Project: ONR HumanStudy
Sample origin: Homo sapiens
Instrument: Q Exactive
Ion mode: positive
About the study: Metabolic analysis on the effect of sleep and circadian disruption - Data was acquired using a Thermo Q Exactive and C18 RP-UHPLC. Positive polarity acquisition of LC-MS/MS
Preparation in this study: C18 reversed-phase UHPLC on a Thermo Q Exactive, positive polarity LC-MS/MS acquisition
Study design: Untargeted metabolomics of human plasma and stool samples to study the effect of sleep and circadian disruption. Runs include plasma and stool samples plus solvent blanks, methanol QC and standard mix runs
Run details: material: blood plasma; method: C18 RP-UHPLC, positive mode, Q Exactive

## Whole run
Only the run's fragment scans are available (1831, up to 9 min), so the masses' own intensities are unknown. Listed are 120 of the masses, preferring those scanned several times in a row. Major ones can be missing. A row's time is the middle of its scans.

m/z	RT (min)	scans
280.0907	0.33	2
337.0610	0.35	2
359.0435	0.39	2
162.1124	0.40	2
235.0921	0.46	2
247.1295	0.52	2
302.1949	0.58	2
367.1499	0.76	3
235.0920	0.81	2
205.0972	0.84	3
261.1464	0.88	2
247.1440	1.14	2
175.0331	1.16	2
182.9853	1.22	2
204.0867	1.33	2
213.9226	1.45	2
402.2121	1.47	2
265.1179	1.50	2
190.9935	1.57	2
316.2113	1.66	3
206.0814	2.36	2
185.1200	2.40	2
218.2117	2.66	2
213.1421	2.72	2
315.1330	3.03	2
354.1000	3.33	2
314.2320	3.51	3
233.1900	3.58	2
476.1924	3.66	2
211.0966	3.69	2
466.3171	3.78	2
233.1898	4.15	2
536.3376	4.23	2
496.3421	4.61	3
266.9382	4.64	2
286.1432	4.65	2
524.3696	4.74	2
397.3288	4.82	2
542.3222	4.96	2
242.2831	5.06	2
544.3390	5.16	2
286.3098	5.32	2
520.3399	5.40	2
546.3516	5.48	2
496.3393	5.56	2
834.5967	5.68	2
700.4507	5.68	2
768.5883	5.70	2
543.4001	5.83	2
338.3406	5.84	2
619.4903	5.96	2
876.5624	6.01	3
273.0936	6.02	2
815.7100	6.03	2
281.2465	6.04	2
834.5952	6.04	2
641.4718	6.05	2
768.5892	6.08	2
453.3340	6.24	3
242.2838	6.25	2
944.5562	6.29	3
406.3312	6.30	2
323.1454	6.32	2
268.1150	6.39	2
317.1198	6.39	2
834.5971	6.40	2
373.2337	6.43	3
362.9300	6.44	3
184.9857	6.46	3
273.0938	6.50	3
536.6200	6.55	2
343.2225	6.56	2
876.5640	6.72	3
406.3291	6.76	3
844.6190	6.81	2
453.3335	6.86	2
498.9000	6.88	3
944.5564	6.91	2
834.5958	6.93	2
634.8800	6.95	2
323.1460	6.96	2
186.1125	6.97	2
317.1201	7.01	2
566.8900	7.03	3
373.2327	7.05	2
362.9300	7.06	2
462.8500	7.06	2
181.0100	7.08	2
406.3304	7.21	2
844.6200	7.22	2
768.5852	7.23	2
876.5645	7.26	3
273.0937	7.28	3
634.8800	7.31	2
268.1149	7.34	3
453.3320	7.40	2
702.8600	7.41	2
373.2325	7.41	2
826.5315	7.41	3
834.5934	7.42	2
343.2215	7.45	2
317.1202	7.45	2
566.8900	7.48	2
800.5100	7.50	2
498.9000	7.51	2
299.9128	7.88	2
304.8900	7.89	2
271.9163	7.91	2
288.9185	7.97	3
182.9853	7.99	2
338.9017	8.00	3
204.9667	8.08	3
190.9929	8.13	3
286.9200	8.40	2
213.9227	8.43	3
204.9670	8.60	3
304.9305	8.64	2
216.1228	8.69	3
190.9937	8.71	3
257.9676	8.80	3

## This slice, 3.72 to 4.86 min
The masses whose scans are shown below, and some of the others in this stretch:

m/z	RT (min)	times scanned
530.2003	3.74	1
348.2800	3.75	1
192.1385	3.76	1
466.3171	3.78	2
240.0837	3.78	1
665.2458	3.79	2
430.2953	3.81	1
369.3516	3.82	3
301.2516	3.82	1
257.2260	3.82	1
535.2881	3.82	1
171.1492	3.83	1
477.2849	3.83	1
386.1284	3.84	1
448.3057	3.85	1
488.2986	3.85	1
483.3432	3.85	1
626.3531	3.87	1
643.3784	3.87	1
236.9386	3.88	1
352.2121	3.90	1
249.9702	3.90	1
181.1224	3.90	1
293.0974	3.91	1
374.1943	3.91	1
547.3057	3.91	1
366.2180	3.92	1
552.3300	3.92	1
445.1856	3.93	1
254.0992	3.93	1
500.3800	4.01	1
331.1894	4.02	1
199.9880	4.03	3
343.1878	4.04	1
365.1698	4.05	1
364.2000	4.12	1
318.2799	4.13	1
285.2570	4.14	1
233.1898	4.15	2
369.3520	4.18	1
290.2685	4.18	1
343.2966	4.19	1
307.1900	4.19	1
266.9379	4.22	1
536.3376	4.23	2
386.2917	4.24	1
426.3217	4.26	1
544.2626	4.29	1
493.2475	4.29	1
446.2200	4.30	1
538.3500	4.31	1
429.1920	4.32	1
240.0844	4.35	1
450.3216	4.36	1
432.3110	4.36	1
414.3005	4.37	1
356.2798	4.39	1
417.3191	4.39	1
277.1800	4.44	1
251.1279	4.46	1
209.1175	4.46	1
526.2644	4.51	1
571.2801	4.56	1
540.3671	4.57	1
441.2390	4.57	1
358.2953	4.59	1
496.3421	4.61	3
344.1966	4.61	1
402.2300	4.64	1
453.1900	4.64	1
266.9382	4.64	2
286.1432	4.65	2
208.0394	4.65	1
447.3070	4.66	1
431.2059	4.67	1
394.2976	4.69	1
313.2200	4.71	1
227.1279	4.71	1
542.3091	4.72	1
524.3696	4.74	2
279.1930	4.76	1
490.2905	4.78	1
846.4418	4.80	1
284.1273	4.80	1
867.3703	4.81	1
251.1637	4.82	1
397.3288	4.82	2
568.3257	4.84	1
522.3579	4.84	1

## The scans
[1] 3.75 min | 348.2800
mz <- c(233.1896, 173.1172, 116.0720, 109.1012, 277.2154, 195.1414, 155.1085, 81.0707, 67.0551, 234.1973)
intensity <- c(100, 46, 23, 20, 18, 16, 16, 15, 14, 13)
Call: Fragments with one fitting formula: 109.1012 C8H13+, 81.0707 C6H9+, 67.0551 C5H7+. No confident formula. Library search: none.

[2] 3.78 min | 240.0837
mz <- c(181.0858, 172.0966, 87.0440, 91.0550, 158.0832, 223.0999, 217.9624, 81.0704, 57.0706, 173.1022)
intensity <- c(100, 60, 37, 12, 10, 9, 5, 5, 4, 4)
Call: Fragments with one fitting formula: 87.0440 C4H7O2+. No confident formula. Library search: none.

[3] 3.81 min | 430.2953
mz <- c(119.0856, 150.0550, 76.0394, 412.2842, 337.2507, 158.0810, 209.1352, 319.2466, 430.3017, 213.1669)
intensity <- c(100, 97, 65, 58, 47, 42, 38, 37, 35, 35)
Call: Losses from the precursor: H2O to 412.2842. Assigned product ions: 150.0550 C8H8NO2+, 119.0856 C9H11+. Likely glycocholic acid, CC(CCC(=O)NCC(=O)O)C1CCC2C3C(O)CC4CC(O)CCC4(C)C3CC(O)C12C or a close isomer (C26H43NO6, [M+H-2H2O]+).
Possible structures for C26H43NO6 [M+H-2H2O]+ (probability): glycocholic acid, CC(CCC(=O)NCC(=O)O)C1CCC2C3C(O)CC4CC(O)CCC4(C)C3CC(O)C12C: 0.28; glycohyocholic acid, CC(CCC(=O)NCC(=O)O)C1CCC2C3C(O)C(O)C4CC(O)CCC4(C)C3CCC12C: 0.08; CC(CCC(=O)NCC(=O)O)C1CCC2C3(O)CCC4CC(O)CCC4(C)C3CC(O)C12C: 0.06; other: 0.58

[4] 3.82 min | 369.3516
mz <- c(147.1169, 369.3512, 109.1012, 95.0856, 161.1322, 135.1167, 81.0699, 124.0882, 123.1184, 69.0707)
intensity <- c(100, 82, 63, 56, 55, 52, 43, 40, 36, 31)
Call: Peaks explained: 147.1169 C11H15+, 109.1012 C8H13+, 95.0856 C7H11+. The ion is C27H45+. Likely class: Steroids and steroid derivatives.

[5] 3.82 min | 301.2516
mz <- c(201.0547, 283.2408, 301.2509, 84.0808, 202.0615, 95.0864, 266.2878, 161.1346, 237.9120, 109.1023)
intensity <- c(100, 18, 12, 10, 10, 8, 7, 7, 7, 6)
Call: Losses from the precursor: H2O to 283.2408. Fragments with one fitting formula: 95.0864 C7H11+, 84.0808 C5H10N+. No confident formula. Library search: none.

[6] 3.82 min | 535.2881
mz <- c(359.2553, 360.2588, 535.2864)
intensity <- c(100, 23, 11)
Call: Ion C27H44NaO9+, likely [M+Na]+ of C27H44O9; structure open.
Possible structures for C27H44O9 [M+Na]+ (probability): Pregnanetriol 3a-O-b-glucuronide, CC(O)C1(O)CCC2C3CCC4CC(OC5OC(C(=O)O)C(O)C(O)C5O)CCC4(C)C3CCC21C: 0.09; CC(O)C1CCC2C3CC(O)C4CC(OC5OC(C(=O)O)C(O)C(O)C5O)CCC4(C)C3CCC12C: 0.04; other: 0.87

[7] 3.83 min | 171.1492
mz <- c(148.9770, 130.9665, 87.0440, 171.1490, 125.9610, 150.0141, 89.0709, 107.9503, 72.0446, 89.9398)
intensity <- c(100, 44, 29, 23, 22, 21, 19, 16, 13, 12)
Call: Assigned ions: 89.0709 C3H9N2O+, 72.0446 C3H6NO+. Ion formula probably C9H19N2O+. Some main peaks are unassigned, so the spectrum may be mixed.

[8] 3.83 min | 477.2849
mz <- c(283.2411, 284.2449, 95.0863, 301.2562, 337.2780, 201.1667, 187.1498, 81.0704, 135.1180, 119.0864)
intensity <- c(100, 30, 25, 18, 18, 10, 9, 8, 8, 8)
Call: Peaks explained: 283.2411 C21H31+, 95.0863 C7H11+, 81.0704 C6H9+. The ion is C27H41O7+.
Possible structures (probability): CC(OC1OC(C(=O)O)C(O)C(O)C1O)C1CCC2C3CC(O)C4CC(O)CCC4(C)C3CCC12C as [M+H-2H2O]+: 0.18; CC(=O)C1CCC2C3CCC4CC(OC5OC(C(=O)O)C(O)C(O)C5O)CCC4(C)C3CCC12C as [M+H-H2O]+ (in silico): 0.12; other: 0.70

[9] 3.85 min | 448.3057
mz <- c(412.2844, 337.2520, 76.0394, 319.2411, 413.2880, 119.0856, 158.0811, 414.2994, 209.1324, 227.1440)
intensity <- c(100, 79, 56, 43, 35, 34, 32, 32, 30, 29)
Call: Comes out with scan 3, and the two masses fit one molecule, C26H43NO6, as [M+H-2H2O]+ there and [M+H-H2O]+ here. So this ion is probably C26H42NO5+.

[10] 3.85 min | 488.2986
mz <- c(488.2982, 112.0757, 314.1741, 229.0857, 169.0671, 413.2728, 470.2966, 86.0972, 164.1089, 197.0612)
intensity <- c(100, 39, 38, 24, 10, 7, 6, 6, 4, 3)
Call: Ion formula probably C26H43NNaO6+. A better scan would help confirm this.
Possible structures for C26H43NO6 [M+Na]+ (probability): CC(CCC(=O)NCC(=O)O)C1CCC2C3(O)CCC4CC(O)CCC4(C)C3CC(O)C12C: 0.08; CC(CCC(=O)NCC(=O)O)C1CCC2C3CC(O)C4CC(O)CCC4(C)C3CC(O)C12C: 0.05; other: 0.87

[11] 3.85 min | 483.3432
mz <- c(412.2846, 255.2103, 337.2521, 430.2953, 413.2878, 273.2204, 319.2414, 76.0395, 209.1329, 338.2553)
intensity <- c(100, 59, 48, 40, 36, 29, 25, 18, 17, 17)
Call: Appears at about the same time as scan 3, and together they fit one molecule, C26H43NO6, as [M+H-2H2O]+ there and [M+NH4]+ here. Fragment formulas: 412.2846 C26H38NO3+, 337.2521 C24H33O+. [M+NH4]+ of C26H43NO6. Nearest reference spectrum glycocholic acid, CC(CCC(=O)NCC(=O)O)C1CCC2C3C(O)CC4CC(O)CCC4(C)C3CC(O)C12C; the fit is partial, so an isomer is as likely.

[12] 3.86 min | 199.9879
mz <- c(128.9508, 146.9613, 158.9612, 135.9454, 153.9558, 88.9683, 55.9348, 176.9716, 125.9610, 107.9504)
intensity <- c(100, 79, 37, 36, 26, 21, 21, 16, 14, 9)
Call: Likely inorganic or metal-containing ion.

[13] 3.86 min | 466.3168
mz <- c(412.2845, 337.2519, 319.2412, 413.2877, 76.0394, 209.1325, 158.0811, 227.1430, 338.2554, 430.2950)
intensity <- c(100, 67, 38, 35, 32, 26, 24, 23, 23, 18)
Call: Comes out with scan 3, and the two masses fit one molecule, C26H43NO6, as [M+H-2H2O]+ there and [M+H]+ here. Assigned ions: 412.2845 C26H38NO3+, 337.2519 C24H33O+, 319.2412 C24H31+, 209.1325 C16H17+, 158.0811 C7H12NO3+, 76.0394 C2H6NO2+. [M+H]+ of glycocholic acid (C26H43NO6); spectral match. CC(CCC(=O)NCC(=O)O)C1CCC2C3C(O)CC4CC(O)CCC4(C)C3CC(O)C12C

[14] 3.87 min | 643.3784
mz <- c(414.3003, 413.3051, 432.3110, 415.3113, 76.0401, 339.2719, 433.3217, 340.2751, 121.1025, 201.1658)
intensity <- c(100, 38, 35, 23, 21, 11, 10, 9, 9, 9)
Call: Fragment formulas: 432.3110 C26H42NO4+, 415.3113 C29H39N2+, 414.3003 C26H40NO3+, 413.3051 C27H41O3+. Ion formula probably C32H55N2O11+.
Possible structures for C32H51NO11 [M+NH4]+ (probability): Glycochenodeoxycholic acid 3-glucuronide, CC(CCC(=O)NCC(=O)O)C1CCC2C3C(O)CC4CC(OC5OC(C(=O)O)C(O)C(O)C5O)CCC4(C)C3CCC12C: 0.20; other: 0.80

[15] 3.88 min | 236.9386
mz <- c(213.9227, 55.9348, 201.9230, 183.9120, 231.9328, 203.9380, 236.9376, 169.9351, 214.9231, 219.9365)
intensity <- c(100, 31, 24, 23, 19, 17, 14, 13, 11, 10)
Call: Likely inorganic or metal-containing ion.

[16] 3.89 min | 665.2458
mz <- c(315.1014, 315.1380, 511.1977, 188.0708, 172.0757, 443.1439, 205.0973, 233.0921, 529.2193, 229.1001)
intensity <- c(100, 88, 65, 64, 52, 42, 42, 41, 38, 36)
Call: No confident formula. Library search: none.

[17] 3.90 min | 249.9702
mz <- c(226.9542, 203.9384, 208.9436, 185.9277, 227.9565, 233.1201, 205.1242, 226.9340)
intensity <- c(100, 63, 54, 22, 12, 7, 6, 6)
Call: Likely inorganic or metal-containing ion.

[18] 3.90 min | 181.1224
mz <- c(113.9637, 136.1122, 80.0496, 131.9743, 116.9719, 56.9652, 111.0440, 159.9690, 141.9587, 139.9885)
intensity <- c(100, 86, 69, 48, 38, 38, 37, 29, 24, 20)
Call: Ion C11H17O2+, likely [M+H]+ of C11H16O2; structure open. Some main peaks are unassigned, so the spectrum may be mixed.

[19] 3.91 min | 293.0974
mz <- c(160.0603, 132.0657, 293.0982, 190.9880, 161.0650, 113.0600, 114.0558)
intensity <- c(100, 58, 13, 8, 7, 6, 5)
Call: Fragment formulas: 160.0603 C6H10NO4+, 132.0657 C5H10NO3+, 114.0558 C5H8NO2+. C10H16N2O8, seen as [M+H]+. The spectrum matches EDTA, C(C(=O)O)N(CCN(CC(=O)O)CC(=O)O)CC(=O)O (MSI level 2). No standard was run, so an isomer is possible.

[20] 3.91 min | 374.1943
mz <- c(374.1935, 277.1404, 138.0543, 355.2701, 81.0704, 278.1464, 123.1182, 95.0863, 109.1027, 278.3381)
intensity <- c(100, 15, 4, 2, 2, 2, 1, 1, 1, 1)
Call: Assigned ions: 277.1404 C14H22NaO4+, 138.0543 C7H8NO2+. Ion C19H29NNaO5+, likely [M+Na]+ of C19H29NO5; structure open. Likely class: Carboxylic acids and derivatives.

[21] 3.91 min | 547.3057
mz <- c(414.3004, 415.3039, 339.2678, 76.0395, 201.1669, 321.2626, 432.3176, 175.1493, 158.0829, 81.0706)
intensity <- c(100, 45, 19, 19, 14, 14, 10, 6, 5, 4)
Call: Fragment formulas: 339.2678 C24H35O+, 201.1669 C12H25S+, 81.0706 C6H9+, 76.0395 C2H6NO2+. Ion formula probably C26H47N2O8S+.
Possible structures for C26H43NO8S [M+NH4]+ (probability): CC(CCC(=O)NCC(=O)O)C1CCC2C3C(O)CC4CC(OS(=O)(=O)O)CCC4(C)C3CCC12C: 0.25; glycochenodeoxycholic acid 7-sulfate, CC(CCC(=O)NCC(=O)O)C1CCC2C3C(OS(=O)(=O)O)CC4CC(O)CCC4(C)C3CCC12C: 0.05; glycodeoxycholic acid 3-sulfate, CC(CCC(=O)NCC(=O)O)C1CCC2C3CCC4CC(OS(=O)(=O)O)CCC4(C)C3CC(O)C12C: 0.05; other: 0.65

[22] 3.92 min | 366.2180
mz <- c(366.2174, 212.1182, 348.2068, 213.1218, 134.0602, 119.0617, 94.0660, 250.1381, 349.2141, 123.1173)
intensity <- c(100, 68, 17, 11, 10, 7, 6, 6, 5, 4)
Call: Losses from the precursor: H2O to 348.2068. Assigned ions: 348.2068 C22H26N3O+, 212.1182 C13H14N3+. Ion C22H28N3O2+, likely [M+H]+ of C22H27N3O2; structure open.

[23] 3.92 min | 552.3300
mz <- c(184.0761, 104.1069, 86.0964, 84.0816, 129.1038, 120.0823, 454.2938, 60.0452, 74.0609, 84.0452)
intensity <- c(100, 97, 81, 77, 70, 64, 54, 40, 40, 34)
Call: Ion formula probably C26H51NO9P+. A better scan would help confirm this.

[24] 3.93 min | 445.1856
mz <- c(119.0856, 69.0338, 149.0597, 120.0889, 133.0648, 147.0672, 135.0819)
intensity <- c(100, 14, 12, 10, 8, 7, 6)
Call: Peaks explained: 149.0597 C9H9O2+, 133.0648 C9H9O+, 119.0856 C9H11+, 69.0338 C4H5O+. Ion C24H29O8+, likely [M+H]+ of C24H28O8; structure open.

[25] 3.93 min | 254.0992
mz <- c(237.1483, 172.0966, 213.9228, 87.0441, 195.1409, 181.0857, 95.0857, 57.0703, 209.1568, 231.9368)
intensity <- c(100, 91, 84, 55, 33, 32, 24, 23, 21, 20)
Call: Peaks explained: 181.0857 C10H13O3+, 172.0966 C8H14NO3+, 95.0857 C7H11+, 87.0441 C4H7O2+, 57.0703 C4H9+. Ion formula probably C10H17NNaO5+. Some main peaks are unassigned, so the spectrum may be mixed.

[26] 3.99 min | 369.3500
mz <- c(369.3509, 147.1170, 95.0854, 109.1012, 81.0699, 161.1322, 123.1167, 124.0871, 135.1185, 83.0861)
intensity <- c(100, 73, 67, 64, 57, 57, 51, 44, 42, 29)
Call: Fragments: 147.1170 C11H15+, 95.0854 C7H11+. The ion is C27H45+. Likely class: Steroids and steroid derivatives.

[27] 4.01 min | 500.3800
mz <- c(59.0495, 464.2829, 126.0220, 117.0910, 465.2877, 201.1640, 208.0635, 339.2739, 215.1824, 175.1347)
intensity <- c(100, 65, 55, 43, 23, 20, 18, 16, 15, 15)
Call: [M+NH4]+ of C24H50O9, probably PPG (8), CC(O)COC(C)COC(C)COC(C)COC(C)COC(C)COC(C)COC(C)CO. Some main peaks are unassigned, so the spectrum may be mixed.

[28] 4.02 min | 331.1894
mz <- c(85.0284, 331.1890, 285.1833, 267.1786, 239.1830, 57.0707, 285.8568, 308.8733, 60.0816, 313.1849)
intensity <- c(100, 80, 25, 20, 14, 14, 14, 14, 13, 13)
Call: Losses from the precursor: CH2O2 to 285.1833. Assigned ions: 285.1833 C19H25O2+, 85.0284 C4H5O2+, 57.0707 C4H9+. Ion formula probably C20H27O4+.

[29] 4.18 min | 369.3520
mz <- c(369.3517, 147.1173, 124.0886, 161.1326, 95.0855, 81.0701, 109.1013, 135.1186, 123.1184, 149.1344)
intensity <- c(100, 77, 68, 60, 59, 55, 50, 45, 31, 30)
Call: Fragment formulas: 161.1326 C12H17+, 147.1173 C11H15+, 109.1013 C8H13+, 95.0855 C7H11+, 81.0701 C6H9+. The ion is C27H45+.
Possible structures (probability): Cholestan-3-One, CC(C)CCCC(C)C1CCC2C3CCC4CC(=O)CCC4(C)C3CCC12C as [M+H-H2O]+: 0.18; 5-beta-cholestan-3-beta,6-beta-diol, CC(C)CCCC(C)C1CCC2C3CC(O)C4CC(O)CCC4(C)C3CCC12C as [M+H-2H2O]+: 0.07; 5beta-cholestane-3alpha,7alpha-diol, CC(C)CCCC(C)C1CCC2C3C(O)CC4CC(O)CCC4(C)C3CCC12C as [M+H-2H2O]+: 0.06; 5alpha-Hydroxycholesterol, CC(C)CCCC(C)C1CCC2C3CCC4(O)CC(O)CCC4(C)C3CCC12C as [M+H-2H2O]+: 0.06; CC(C)CCCC(C)C1CCC2C3CCC4CC(O)CC(O)C4(C)C3CCC12C as [M+H-2H2O]+: 0.05; other: 0.58

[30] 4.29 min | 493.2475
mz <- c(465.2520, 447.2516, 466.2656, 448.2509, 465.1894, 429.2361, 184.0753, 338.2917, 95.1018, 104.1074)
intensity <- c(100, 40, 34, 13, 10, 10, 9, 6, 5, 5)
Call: Losses from the precursor: CO to 465.2520. Fragments with one fitting formula: 104.1074 C5H14NO+. No confident formula. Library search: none.

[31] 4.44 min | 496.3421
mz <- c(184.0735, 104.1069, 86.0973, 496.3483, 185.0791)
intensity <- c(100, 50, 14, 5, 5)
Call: Peaks explained: 184.0735 C5H15NO4P+, 104.1069 C5H14NO+, 86.0973 C5H12N+. Fragments are those of a lysophosphatidylcholine. Mass fits LPC 16:0, C24H50NO7P, as [M+H]+.

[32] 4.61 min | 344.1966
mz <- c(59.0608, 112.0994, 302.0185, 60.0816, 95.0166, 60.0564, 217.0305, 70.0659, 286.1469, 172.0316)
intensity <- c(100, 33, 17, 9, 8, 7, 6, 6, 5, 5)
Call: Tentative formulas, best first: C19H26N3O3+, score 0.58. Top candidate: [M+H]+ of C19H25N3O3. If C19H26N3O3+: assigned ions: 60.0816 C3H10N+, 59.0608 C2H7N2+. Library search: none.

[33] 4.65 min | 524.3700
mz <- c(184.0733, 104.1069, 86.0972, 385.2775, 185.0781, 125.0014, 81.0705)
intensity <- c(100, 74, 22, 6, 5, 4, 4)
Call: Peaks explained: 184.0733 C5H15NO4P+, 104.1069 C5H14NO+, 86.0972 C5H12N+. lysophosphatidylcholine; LPC 18:0; C26H54NO7P; [M+H]+.

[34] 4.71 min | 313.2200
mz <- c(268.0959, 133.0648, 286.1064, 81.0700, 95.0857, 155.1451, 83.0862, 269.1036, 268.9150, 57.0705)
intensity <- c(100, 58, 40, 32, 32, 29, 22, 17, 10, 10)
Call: Fragments with one fitting formula: 95.0857 C7H11+, 83.0862 C6H11+, 81.0700 C6H9+, 57.0705 C4H9+. No confident formula. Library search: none.

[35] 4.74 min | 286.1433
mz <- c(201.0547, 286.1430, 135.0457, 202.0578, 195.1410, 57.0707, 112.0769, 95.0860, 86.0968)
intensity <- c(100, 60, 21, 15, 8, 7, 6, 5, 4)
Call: Fragments: 201.0547 C12H9O3+, 86.0968 C5H12N+. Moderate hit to Piperine, O=C(C=CC=Cc1ccc2c(c1)OCO2)N1CCCCC1; C17H19NO3 as [M+H]+. The formula is firmer than the structure.

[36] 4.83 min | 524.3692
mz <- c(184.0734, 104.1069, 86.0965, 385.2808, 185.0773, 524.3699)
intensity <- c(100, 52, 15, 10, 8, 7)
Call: Fragment formulas: 184.0734 C5H15NO4P+, 104.1069 C5H14NO+. Lipid: LPC 18:0 (C26H54NO7P, [M+H]+).

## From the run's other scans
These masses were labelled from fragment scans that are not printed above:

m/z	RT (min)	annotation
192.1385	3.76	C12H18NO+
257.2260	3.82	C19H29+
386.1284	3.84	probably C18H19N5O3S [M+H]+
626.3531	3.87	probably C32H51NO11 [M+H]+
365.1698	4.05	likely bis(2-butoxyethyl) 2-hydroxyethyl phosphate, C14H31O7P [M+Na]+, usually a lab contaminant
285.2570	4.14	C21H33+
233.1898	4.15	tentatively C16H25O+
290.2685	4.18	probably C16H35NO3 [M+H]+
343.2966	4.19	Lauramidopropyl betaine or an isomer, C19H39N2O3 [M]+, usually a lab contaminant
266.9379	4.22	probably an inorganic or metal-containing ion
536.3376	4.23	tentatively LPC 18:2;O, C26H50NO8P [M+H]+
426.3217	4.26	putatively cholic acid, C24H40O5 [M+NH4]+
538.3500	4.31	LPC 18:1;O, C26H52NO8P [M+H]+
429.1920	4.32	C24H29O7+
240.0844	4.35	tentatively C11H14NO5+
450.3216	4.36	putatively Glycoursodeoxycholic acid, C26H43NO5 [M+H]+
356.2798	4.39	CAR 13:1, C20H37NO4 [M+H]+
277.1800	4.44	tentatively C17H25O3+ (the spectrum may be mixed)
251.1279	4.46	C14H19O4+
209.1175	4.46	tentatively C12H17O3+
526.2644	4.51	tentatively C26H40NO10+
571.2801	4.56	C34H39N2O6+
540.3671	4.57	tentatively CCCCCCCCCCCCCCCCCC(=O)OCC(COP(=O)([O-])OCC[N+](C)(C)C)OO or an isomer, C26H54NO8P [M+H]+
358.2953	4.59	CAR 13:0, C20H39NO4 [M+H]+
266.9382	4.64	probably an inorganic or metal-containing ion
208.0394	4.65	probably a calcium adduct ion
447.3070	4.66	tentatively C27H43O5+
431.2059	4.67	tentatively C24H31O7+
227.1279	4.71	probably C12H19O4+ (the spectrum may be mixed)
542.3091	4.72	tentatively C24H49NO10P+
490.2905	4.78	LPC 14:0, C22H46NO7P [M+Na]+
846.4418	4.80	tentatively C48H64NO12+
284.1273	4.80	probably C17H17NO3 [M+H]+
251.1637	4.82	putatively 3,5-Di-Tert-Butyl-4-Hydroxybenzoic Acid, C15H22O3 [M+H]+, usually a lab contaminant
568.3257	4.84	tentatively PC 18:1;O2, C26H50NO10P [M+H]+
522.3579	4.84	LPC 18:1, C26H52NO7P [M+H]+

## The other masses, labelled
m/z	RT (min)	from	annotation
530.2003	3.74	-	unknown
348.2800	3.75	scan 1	unknown
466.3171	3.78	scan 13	putatively glycocholic acid, C26H43NO6 [M+H]+
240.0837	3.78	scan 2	unknown
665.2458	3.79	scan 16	unknown
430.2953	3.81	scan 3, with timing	probably [M+H-2H2O]+ of the molecule that gives 466.3171 (putatively glycocholic acid)
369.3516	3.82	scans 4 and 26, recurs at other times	C27H45+ (perhaps background, or a peak's tail)
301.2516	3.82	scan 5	unknown
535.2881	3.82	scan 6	probably C27H44O9 [M+Na]+
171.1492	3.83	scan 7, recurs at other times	tentatively C9H19N2O+ (the spectrum may be mixed) (perhaps background, or a peak's tail)
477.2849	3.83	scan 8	C27H41O7+
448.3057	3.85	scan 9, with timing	probably [M+H-H2O]+ of the molecule that gives 466.3171 (putatively glycocholic acid)
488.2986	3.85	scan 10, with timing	probably [M+Na]+ of the molecule that gives 466.3171 (putatively glycocholic acid)
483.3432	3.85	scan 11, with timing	probably [M+NH4]+ of the molecule that gives 466.3171 (putatively glycocholic acid)
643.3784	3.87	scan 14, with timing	probably [M+NH4]+ of the molecule that gives 626.3531 (C32H51NO11)
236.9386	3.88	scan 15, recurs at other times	probably an inorganic or metal-containing ion (perhaps background, or a peak's tail)
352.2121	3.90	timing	probably [M+H]+ of the molecule that gives 374.1943 (C19H29NO5)
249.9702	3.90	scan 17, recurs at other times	probably an inorganic or metal-containing ion (perhaps background, or a peak's tail)
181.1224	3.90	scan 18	probably C11H16O2 [M+H]+ (the spectrum may be mixed)
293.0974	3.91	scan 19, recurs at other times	putatively EDTA, C10H16N2O8 [M+H]+, usually a lab contaminant (perhaps background, or a peak's tail)
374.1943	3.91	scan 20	probably C19H29NO5 [M+Na]+
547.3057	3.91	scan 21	tentatively C26H47N2O8S+
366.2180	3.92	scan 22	probably C22H27N3O2 [M+H]+
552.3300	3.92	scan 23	tentatively C26H51NO9P+
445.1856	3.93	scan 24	probably C24H28O8 [M+H]+
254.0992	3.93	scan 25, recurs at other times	tentatively C10H17NNaO5+ (the spectrum may be mixed) (perhaps background, or a peak's tail)
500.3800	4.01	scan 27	likely PPG (8), C24H50O9 [M+NH4]+ (the spectrum may be mixed), usually a lab contaminant
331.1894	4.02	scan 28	tentatively C20H27O4+
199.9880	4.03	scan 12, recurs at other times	probably an inorganic or metal-containing ion (perhaps background, or a peak's tail)
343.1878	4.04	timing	probably [M+H]+ of the molecule that gives 365.1698 (likely bis(2-butoxyethyl) 2-hydroxyethyl phosphate), usually a lab contaminant
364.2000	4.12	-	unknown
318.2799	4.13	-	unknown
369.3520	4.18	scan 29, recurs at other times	C27H45+ (perhaps background, or a peak's tail)
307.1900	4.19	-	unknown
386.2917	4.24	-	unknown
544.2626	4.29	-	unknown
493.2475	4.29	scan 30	unknown
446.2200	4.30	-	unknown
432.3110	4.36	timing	probably [M+H-H2O]+ of the molecule that gives 450.3216 (putatively Glycoursodeoxycholic acid)
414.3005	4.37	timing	probably [M+H-2H2O]+ of the molecule that gives 450.3216 (putatively Glycoursodeoxycholic acid)
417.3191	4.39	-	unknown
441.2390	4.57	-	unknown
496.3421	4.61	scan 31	LPC 16:0, C24H50NO7P [M+H]+
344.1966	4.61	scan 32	unknown
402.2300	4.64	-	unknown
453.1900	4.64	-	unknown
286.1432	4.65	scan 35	tentatively Piperine or an isomer, C17H19NO3 [M+H]+
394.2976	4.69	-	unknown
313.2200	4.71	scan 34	unknown
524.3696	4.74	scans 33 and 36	LPC 18:0, C26H54NO7P [M+H]+
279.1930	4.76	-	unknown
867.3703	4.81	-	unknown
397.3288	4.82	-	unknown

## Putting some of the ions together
- At 3.78 min, 5 masses probably come from one molecule, putatively glycocholic acid (C26H43NO6): 466.3171 [M+H]+, 488.2986 [M+Na]+, 483.3432 [M+NH4]+, 448.3057 [M+H-H2O]+ and 430.2953 [M+H-2H2O]+.
- At 3.87 min, 2 masses probably come from one molecule, C32H51NO11: 626.3531 [M+H]+ and 643.3784 [M+NH4]+.
- At 3.91 min, 2 masses probably come from one molecule, C19H29NO5: 374.1943 [M+Na]+ and 352.2121 [M+H]+.
- At 4.05 min, 2 masses probably come from one molecule, likely bis(2-butoxyethyl) 2-hydroxyethyl phosphate (C14H31O7P), usually a lab contaminant: 365.1698 [M+Na]+ and 343.1878 [M+H]+.
- At 4.36 min, 3 masses probably come from one molecule, putatively Glycoursodeoxycholic acid (C26H43NO5): 450.3216 [M+H]+, 432.3110 [M+H-H2O]+ and 414.3005 [M+H-2H2O]+.